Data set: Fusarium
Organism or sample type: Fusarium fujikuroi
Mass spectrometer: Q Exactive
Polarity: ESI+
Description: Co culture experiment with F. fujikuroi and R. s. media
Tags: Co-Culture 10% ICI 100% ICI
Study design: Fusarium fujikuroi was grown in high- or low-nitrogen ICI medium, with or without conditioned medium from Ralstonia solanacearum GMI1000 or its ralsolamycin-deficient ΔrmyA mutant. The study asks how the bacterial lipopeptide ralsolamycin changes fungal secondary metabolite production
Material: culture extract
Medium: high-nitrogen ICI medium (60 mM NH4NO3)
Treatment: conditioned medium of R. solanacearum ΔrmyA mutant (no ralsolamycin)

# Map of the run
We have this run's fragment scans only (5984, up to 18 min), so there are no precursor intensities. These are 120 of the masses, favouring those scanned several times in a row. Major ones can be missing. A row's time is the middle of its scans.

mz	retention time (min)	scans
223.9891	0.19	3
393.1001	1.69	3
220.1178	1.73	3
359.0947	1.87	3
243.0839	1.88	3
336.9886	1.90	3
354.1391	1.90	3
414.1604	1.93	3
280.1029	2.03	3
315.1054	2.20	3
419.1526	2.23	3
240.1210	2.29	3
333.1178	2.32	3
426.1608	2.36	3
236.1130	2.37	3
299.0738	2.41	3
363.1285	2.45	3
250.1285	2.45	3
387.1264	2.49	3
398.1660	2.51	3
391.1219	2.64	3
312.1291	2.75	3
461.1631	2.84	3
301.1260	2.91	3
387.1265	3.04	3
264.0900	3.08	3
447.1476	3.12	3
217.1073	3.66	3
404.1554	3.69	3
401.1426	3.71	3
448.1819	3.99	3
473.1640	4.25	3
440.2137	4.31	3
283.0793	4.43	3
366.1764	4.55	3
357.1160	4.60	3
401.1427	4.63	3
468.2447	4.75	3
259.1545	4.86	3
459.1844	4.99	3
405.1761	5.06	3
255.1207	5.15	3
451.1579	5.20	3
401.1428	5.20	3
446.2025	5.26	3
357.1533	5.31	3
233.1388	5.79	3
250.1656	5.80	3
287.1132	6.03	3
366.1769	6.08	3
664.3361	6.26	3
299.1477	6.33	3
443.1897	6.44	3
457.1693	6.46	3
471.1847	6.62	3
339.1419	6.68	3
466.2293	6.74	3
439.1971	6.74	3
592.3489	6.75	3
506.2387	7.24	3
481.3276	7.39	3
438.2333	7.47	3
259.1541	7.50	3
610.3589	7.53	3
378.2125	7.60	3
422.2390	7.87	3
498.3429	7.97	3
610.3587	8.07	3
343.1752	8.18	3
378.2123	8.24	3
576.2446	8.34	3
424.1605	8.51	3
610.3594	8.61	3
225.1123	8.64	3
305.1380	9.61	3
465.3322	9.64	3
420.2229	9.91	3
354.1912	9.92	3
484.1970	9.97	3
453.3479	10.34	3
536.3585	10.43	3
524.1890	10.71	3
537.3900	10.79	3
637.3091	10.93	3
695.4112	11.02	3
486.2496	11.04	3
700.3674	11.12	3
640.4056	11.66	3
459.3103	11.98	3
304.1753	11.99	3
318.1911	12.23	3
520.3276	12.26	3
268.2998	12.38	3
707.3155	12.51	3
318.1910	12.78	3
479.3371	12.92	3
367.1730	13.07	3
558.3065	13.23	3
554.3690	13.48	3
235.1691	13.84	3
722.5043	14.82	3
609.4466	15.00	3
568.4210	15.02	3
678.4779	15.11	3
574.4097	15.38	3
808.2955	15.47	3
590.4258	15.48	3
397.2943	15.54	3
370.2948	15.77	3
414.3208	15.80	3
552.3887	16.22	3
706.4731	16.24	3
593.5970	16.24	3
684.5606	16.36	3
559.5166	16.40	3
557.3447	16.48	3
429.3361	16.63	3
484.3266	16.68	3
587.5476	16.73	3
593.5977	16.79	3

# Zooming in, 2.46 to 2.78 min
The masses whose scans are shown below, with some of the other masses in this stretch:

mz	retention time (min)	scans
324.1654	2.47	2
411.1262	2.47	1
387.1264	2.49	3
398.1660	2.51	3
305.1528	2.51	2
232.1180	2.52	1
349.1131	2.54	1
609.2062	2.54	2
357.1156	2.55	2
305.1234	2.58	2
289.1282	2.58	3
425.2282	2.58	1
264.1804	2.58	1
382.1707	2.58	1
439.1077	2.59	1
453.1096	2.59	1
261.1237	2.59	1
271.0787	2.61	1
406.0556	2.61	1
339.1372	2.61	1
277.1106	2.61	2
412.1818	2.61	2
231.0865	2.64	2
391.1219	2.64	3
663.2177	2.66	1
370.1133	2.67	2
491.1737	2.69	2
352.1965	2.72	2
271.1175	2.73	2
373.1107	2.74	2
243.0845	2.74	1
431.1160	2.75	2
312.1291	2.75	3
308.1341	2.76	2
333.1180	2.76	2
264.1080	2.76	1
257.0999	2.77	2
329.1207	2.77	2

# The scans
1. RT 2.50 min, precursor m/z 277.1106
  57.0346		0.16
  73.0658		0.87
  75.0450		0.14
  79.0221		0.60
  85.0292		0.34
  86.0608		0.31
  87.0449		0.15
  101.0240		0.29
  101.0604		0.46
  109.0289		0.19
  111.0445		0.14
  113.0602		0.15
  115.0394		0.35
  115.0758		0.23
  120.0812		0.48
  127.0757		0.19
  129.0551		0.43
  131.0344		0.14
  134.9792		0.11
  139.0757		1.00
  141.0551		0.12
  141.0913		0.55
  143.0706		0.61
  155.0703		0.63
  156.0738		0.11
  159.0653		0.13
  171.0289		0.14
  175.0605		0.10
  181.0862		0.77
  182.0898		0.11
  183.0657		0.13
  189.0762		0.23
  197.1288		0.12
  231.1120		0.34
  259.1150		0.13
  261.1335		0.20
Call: Small ions: 120.0812 C8H10N+, 115.0394 C5H7O3+, 101.0604 C5H9O2+, 101.0240 C4H5O3+, 87.0449 C4H7O2+, 86.0608 C4H8NO+, 85.0292 C4H5O2+, 75.0450 C3H7O2+, 73.0658 C4H9O+, 57.0346 C3H5O+. Often a marker: 120.0812 (phenylalanine immonium); isomers are possible.

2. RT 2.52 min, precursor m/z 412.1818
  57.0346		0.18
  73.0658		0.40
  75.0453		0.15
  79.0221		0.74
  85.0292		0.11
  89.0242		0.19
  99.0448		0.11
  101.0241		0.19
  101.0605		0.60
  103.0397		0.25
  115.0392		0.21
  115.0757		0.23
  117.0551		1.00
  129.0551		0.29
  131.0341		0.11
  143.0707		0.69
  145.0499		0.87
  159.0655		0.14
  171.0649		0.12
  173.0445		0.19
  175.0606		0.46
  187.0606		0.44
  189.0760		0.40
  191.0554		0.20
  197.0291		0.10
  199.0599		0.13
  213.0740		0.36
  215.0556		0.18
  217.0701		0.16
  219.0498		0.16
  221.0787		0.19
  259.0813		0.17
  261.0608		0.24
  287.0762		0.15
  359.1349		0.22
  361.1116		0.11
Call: Ion formula probably C16H30NO11+.
Peaks: 359.1349 C16H23O9+ (loss of 2 H2O + NH3) | 219.0498 C8H11O7+ | 217.0701 C9H13O6+ | 215.0556 C9H11O6+ | 199.0599 C9H11O5+ | 197.0291 C5H9O8+ | 191.0554 C7H11O6+ | 189.0760 C8H13O5+ | 187.0606 C8H11O5+ | 175.0606 C7H11O5+ | 173.0445 C7H9O5+ | 171.0649 C8H11O4+ | 159.0655 C7H11O4+ | 145.0499 C6H9O4+ | 131.0341 C5H7O4+ | 129.0551 C6H9O3+ | 117.0551 C5H9O3+ | 115.0757 C6H11O2+ | 115.0392 C5H7O3+ | 103.0397 C4H7O3+ | 101.0605 C5H9O2+ | 101.0241 C4H5O3+ | 99.0448 C5H7O2+ | 89.0242 C3H5O3+ | 85.0292 C4H5O2+ | 75.0453 C3H7O2+ | 73.0658 C4H9O+ | 57.0346 C3H5O+

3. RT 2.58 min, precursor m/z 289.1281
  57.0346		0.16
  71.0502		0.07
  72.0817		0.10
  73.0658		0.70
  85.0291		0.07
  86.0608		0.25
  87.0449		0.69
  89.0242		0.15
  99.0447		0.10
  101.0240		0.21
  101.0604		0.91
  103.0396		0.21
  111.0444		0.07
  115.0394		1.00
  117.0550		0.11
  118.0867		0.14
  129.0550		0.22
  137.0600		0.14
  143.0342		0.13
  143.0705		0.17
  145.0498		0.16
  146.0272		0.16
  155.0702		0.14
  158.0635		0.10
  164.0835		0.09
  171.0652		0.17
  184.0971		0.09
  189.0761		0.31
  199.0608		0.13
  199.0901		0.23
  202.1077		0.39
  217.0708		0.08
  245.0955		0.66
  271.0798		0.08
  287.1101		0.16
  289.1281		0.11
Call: Ion formula probably C13H21O7+.
Peaks: 289.1281 C13H21O7+ (precursor) | 217.0708 C9H13O6+ (loss of C4H8O) | 199.0608 C9H11O5+ (loss of C4H10O2) | 189.0761 C8H13O5+ | 171.0652 C8H11O4+ | 155.0702 C8H11O3+ | 145.0498 C6H9O4+ | 143.0342 C6H7O4+ | 137.0600 C8H9O2+ | 129.0550 C6H9O3+ | 117.0550 C5H9O3+ | 115.0394 C5H7O3+ | 111.0444 C6H7O2+ | 103.0396 C4H7O3+ | 101.0604 C5H9O2+ | 101.0240 C4H5O3+ | 99.0447 C5H7O2+ | 89.0242 C3H5O3+ | 87.0449 C4H7O2+ | 85.0291 C4H5O2+ | 73.0658 C4H9O+ | 71.0502 C4H7O+ | 57.0346 C3H5O+

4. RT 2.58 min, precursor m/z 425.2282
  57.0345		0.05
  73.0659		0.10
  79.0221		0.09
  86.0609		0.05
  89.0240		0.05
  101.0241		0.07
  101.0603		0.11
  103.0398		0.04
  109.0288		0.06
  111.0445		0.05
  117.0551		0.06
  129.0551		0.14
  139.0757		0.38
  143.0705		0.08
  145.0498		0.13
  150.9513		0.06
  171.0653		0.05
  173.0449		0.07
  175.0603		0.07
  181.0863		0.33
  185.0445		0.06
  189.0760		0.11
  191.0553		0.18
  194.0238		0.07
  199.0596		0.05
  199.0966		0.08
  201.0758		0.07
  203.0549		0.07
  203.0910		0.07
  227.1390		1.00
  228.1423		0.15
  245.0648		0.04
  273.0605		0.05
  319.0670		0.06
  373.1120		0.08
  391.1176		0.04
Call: Small ions: 117.0551 C5H9O3+, 101.0241 C4H5O3+, 89.0240 C3H5O3+, 86.0609 C4H8NO+, 73.0659 C4H9O+, 57.0345 C3H5O+. Formula candidates: C21H33N2O7+ 0.18.

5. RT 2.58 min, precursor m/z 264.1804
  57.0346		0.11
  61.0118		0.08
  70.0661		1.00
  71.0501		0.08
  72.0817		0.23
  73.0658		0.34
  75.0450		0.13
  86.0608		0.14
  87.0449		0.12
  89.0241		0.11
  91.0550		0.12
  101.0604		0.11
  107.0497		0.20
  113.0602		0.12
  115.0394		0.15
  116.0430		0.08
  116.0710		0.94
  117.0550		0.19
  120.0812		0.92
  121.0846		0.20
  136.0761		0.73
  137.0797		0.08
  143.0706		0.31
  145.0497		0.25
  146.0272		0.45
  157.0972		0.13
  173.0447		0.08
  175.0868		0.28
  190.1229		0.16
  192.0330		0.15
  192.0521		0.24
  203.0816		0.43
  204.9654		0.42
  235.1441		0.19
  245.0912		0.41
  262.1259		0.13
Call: Ion formula probably C12H26NO5+.
Peaks: 145.0497 C6H9O4+ | 136.0761 C8H10NO+ | 120.0812 C8H10N+ | 117.0550 C5H9O3+ | 116.0710 C5H10NO2+ | 115.0394 C5H7O3+ | 113.0602 C6H9O2+ | 107.0497 C7H7O+ | 101.0604 C5H9O2+ | 91.0550 C7H7+ | 89.0241 C3H5O3+ | 87.0449 C4H7O2+ | 86.0608 C4H8NO+ | 75.0450 C3H7O2+ | 73.0658 C4H9O+ | 72.0817 C4H10N+ | 71.0501 C4H7O+ | 70.0661 C4H8N+ | 57.0346 C3H5O+

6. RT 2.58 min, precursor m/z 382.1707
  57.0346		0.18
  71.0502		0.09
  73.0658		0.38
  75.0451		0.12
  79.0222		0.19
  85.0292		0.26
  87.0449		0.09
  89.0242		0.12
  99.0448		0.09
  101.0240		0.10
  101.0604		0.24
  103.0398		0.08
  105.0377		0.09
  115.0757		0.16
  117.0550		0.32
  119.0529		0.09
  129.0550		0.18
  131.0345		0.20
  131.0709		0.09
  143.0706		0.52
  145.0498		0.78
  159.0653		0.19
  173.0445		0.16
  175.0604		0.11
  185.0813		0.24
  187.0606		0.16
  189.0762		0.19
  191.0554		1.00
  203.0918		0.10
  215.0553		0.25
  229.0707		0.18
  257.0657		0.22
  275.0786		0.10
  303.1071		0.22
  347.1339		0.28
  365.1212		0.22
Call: Likely formula C15H24O10 ([M+NH4]+, ion C15H28NO10+).
Peaks: 347.1339 C15H23O9+ (loss of H2O + NH3) | 303.1071 C13H19O8+ | 203.0918 C9H15O5+ | 191.0554 C7H11O6+ | 189.0762 C8H13O5+ | 187.0606 C8H11O5+ | 185.0813 C9H13O4+ | 175.0604 C7H11O5+ | 173.0445 C7H9O5+ | 159.0653 C7H11O4+ | 145.0498 C6H9O4+ | 131.0709 C6H11O3+ | 131.0345 C5H7O4+ | 129.0550 C6H9O3+ | 117.0550 C5H9O3+ | 115.0757 C6H11O2+ | 103.0398 C4H7O3+ | 101.0604 C5H9O2+ | 101.0240 C4H5O3+ | 99.0448 C5H7O2+ | 89.0242 C3H5O3+ | 87.0449 C4H7O2+ | 85.0292 C4H5O2+ | 75.0451 C3H7O2+ | 73.0658 C4H9O+ | 71.0502 C4H7O+ | 57.0346 C3H5O+

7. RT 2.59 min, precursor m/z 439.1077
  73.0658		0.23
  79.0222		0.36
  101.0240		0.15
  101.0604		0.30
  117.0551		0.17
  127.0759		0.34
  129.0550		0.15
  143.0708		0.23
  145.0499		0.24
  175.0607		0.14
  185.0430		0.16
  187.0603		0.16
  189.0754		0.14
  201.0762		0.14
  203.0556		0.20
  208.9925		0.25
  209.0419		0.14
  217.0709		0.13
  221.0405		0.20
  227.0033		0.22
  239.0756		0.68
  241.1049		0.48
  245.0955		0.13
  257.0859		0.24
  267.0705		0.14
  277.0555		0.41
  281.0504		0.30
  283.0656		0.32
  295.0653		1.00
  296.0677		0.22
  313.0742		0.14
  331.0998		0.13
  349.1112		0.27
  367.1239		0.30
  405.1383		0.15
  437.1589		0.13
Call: Precursor loses C6H10O5 to 277.0555. Small ions: 117.0551 C5H9O3+, 101.0604 C5H9O2+, 101.0240 C4H5O3+, 73.0658 C4H9O+.

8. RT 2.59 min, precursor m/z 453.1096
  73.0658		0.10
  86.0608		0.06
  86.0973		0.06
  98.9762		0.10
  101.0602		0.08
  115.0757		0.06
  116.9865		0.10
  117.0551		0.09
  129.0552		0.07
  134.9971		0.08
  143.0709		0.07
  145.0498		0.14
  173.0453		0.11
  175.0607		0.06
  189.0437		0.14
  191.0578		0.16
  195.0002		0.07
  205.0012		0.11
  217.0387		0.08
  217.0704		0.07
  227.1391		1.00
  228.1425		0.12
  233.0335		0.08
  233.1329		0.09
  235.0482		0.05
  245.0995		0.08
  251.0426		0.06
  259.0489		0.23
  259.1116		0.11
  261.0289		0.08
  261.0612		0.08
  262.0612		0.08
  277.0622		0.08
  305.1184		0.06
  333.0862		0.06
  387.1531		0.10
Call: Small ions: 117.0551 C5H9O3+, 86.0973 C5H12N+, 86.0608 C4H8NO+, 73.0658 C4H9O+.

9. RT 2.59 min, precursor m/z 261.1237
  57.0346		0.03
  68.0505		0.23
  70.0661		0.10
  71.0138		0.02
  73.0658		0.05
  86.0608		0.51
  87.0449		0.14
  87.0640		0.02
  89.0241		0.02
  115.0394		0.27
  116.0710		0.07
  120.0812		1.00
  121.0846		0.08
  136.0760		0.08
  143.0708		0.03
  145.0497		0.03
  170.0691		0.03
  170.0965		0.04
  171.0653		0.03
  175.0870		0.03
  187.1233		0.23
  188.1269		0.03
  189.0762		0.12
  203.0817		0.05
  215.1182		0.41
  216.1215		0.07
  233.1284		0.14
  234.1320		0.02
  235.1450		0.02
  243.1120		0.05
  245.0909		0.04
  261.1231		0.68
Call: Ion formula probably C14H17N2O3+.
Peaks: 261.1231 C14H17N2O3+ (precursor) | 233.1284 C13H17N2O2+ (loss of CO) | 215.1182 C13H15N2O+ (loss of CH2O2) | 203.0817 C11H11N2O2+ (loss of C3H6O) | 187.1233 C12H15N2+ (loss of C2H2O3) | 136.0760 C8H10NO+ | 120.0812 C8H10N+ | 116.0710 C5H10NO2+ | 115.0394 C5H7O3+ | 87.0449 C4H7O2+ | 86.0608 C4H8NO+ | 73.0658 C4H9O+ | 70.0661 C4H8N+ | 68.0505 C4H6N+

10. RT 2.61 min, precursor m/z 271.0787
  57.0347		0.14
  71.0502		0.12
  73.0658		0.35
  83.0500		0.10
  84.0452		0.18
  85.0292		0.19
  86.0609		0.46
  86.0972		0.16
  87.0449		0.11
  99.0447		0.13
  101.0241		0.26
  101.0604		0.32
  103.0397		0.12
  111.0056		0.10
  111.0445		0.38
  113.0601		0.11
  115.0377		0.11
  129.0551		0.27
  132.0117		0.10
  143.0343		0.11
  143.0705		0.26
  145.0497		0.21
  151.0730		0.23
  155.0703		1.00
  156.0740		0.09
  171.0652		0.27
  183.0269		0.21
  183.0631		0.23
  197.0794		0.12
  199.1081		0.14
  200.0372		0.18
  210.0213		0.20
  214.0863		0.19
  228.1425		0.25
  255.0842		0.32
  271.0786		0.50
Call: Precursor loses C2H2O3 to 197.0794. Small ions: 103.0397 C4H7O3+, 101.0604 C5H9O2+, 101.0241 C4H5O3+, 99.0447 C5H7O2+, 87.0449 C4H7O2+, 85.0292 C4H5O2+, 83.0500 C5H7O+, 73.0658 C4H9O+, 71.0502 C4H7O+, 57.0347 C3H5O+.

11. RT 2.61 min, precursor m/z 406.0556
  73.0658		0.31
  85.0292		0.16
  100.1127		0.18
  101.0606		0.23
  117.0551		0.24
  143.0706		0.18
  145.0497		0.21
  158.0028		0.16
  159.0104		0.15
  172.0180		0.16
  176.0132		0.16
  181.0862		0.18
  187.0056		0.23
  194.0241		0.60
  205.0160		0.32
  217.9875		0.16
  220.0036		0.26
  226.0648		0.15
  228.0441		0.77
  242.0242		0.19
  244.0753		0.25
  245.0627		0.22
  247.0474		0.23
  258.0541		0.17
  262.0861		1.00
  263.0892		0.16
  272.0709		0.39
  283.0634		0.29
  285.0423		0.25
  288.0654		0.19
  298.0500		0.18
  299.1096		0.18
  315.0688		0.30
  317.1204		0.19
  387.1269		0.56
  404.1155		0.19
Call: Small ions: 117.0551 C5H9O3+, 101.0606 C5H9O2+, 100.1127 C6H14N+, 85.0292 C4H5O2+, 73.0658 C4H9O+.

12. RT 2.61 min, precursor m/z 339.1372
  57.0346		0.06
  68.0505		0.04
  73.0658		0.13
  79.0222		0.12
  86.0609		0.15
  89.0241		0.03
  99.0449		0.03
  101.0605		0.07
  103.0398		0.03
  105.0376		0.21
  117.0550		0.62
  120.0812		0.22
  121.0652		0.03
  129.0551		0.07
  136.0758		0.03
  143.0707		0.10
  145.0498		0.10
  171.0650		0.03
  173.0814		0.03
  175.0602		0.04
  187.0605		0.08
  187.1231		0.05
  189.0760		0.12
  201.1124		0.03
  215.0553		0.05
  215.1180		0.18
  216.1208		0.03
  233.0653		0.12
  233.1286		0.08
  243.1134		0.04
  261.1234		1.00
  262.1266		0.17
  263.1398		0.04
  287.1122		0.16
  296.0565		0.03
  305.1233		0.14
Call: Small ions: 120.0812 C8H10N+, 117.0550 C5H9O3+, 101.0605 C5H9O2+, 86.0609 C4H8NO+, 73.0658 C4H9O+, 57.0346 C3H5O+. Often a marker: 120.0812 (phenylalanine immonium); isomers are possible. Formula candidates: C16H23N2O4S+ 0.25.

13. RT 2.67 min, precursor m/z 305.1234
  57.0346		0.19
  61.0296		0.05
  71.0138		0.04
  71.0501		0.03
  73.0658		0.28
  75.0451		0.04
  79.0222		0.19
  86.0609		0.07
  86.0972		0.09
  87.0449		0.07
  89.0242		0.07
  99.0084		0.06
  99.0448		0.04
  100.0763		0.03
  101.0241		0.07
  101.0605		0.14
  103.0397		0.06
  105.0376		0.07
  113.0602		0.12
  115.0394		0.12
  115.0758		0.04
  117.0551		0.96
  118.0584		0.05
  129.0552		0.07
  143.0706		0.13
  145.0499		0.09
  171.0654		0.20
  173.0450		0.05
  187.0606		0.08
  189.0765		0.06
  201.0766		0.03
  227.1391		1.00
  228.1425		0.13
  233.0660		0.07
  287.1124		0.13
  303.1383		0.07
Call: Small ions: 117.0551 C5H9O3+, 115.0394 C5H7O3+, 103.0397 C4H7O3+, 101.0605 C5H9O2+, 101.0241 C4H5O3+, 99.0084 C4H3O3+, 89.0242 C3H5O3+, 87.0449 C4H7O2+, 86.0972 C5H12N+, 86.0609 C4H8NO+, 73.0658 C4H9O+, 57.0346 C3H5O+.

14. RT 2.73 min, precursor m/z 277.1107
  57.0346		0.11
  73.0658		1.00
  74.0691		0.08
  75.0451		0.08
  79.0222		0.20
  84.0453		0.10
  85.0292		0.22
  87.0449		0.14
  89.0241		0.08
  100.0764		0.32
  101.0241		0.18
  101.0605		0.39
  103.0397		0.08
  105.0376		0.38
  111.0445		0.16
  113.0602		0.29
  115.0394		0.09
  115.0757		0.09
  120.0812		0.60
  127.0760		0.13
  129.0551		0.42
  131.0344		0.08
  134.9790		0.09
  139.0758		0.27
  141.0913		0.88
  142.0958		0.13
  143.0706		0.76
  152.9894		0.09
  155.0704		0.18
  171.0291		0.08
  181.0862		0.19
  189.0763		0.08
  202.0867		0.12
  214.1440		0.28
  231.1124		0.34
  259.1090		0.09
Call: Small ions: 120.0812 C8H10N+, 115.0394 C5H7O3+, 103.0397 C4H7O3+, 101.0605 C5H9O2+, 101.0241 C4H5O3+, 89.0241 C3H5O3+, 87.0449 C4H7O2+, 85.0292 C4H5O2+, 84.0453 C4H6NO+, 75.0451 C3H7O2+, 73.0658 C4H9O+, 57.0346 C3H5O+. Often a marker: 120.0812 (phenylalanine immonium); isomers are possible.

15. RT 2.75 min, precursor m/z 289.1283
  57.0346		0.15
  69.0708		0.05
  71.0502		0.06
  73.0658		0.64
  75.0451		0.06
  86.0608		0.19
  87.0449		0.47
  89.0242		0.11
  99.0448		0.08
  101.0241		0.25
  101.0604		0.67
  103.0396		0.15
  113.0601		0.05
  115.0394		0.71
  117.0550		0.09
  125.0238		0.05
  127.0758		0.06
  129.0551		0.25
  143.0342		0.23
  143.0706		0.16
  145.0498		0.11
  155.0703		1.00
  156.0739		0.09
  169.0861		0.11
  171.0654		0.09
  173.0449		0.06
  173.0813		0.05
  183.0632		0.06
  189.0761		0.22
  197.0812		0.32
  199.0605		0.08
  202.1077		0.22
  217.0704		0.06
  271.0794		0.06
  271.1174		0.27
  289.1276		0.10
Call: Ion formula probably C13H21O7+.
Peaks: 289.1276 C13H21O7+ (precursor) | 271.1174 C13H19O6+ (loss of H2O) | 217.0704 C9H13O6+ (loss of C4H8O) | 199.0605 C9H11O5+ (loss of C4H10O2) | 197.0812 C10H13O4+ (loss of C3H8O3) | 189.0761 C8H13O5+ | 173.0813 C8H13O4+ | 173.0449 C7H9O5+ | 171.0654 C8H11O4+ | 169.0861 C9H13O3+ | 155.0703 C8H11O3+ | 145.0498 C6H9O4+ | 143.0342 C6H7O4+ | 129.0551 C6H9O3+ | 127.0758 C7H11O2+ | 125.0238 C6H5O3+ | 117.0550 C5H9O3+ | 115.0394 C5H7O3+ | 113.0601 C6H9O2+ | 103.0396 C4H7O3+ | 101.0604 C5H9O2+ | 101.0241 C4H5O3+ | 99.0448 C5H7O2+ | 89.0242 C3H5O3+ | 87.0449 C4H7O2+ | 75.0451 C3H7O2+ | 73.0658 C4H9O+ | 71.0502 C4H7O+ | 69.0708 C5H9+ | 57.0346 C3H5O+

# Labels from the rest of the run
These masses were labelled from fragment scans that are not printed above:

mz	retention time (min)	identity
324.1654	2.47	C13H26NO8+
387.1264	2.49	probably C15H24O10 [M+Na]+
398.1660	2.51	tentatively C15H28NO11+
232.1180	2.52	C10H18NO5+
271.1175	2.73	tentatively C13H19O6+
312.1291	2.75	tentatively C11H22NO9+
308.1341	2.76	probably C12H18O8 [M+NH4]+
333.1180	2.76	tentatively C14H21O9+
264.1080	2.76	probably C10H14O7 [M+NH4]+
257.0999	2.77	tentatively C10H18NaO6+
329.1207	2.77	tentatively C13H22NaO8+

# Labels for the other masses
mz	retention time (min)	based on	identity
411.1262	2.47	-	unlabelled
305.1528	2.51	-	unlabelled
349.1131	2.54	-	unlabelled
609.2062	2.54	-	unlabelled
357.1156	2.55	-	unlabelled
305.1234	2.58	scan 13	unlabelled
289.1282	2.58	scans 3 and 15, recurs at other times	tentatively C13H21O7+ (perhaps background, or a peak's tail)
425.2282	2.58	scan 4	unlabelled
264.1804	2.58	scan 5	tentatively C12H26NO5+
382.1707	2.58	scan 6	probably C15H24O10 [M+NH4]+
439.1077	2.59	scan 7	unlabelled
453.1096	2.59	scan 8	unlabelled
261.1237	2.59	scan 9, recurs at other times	tentatively C14H17N2O3+ (perhaps background, or a peak's tail)
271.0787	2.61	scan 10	unlabelled
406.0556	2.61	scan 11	unlabelled
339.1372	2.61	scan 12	unlabelled
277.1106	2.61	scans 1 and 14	unlabelled
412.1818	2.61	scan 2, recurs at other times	tentatively C16H30NO11+ (perhaps background, or a peak's tail)
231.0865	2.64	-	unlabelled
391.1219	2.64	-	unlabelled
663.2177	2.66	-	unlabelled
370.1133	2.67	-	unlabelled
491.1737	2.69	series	probably an ethoxylated polymer, one of a series with steps of C2H4O
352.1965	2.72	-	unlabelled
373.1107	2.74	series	probably an ethoxylated polymer, one of a series with steps of C2H4O
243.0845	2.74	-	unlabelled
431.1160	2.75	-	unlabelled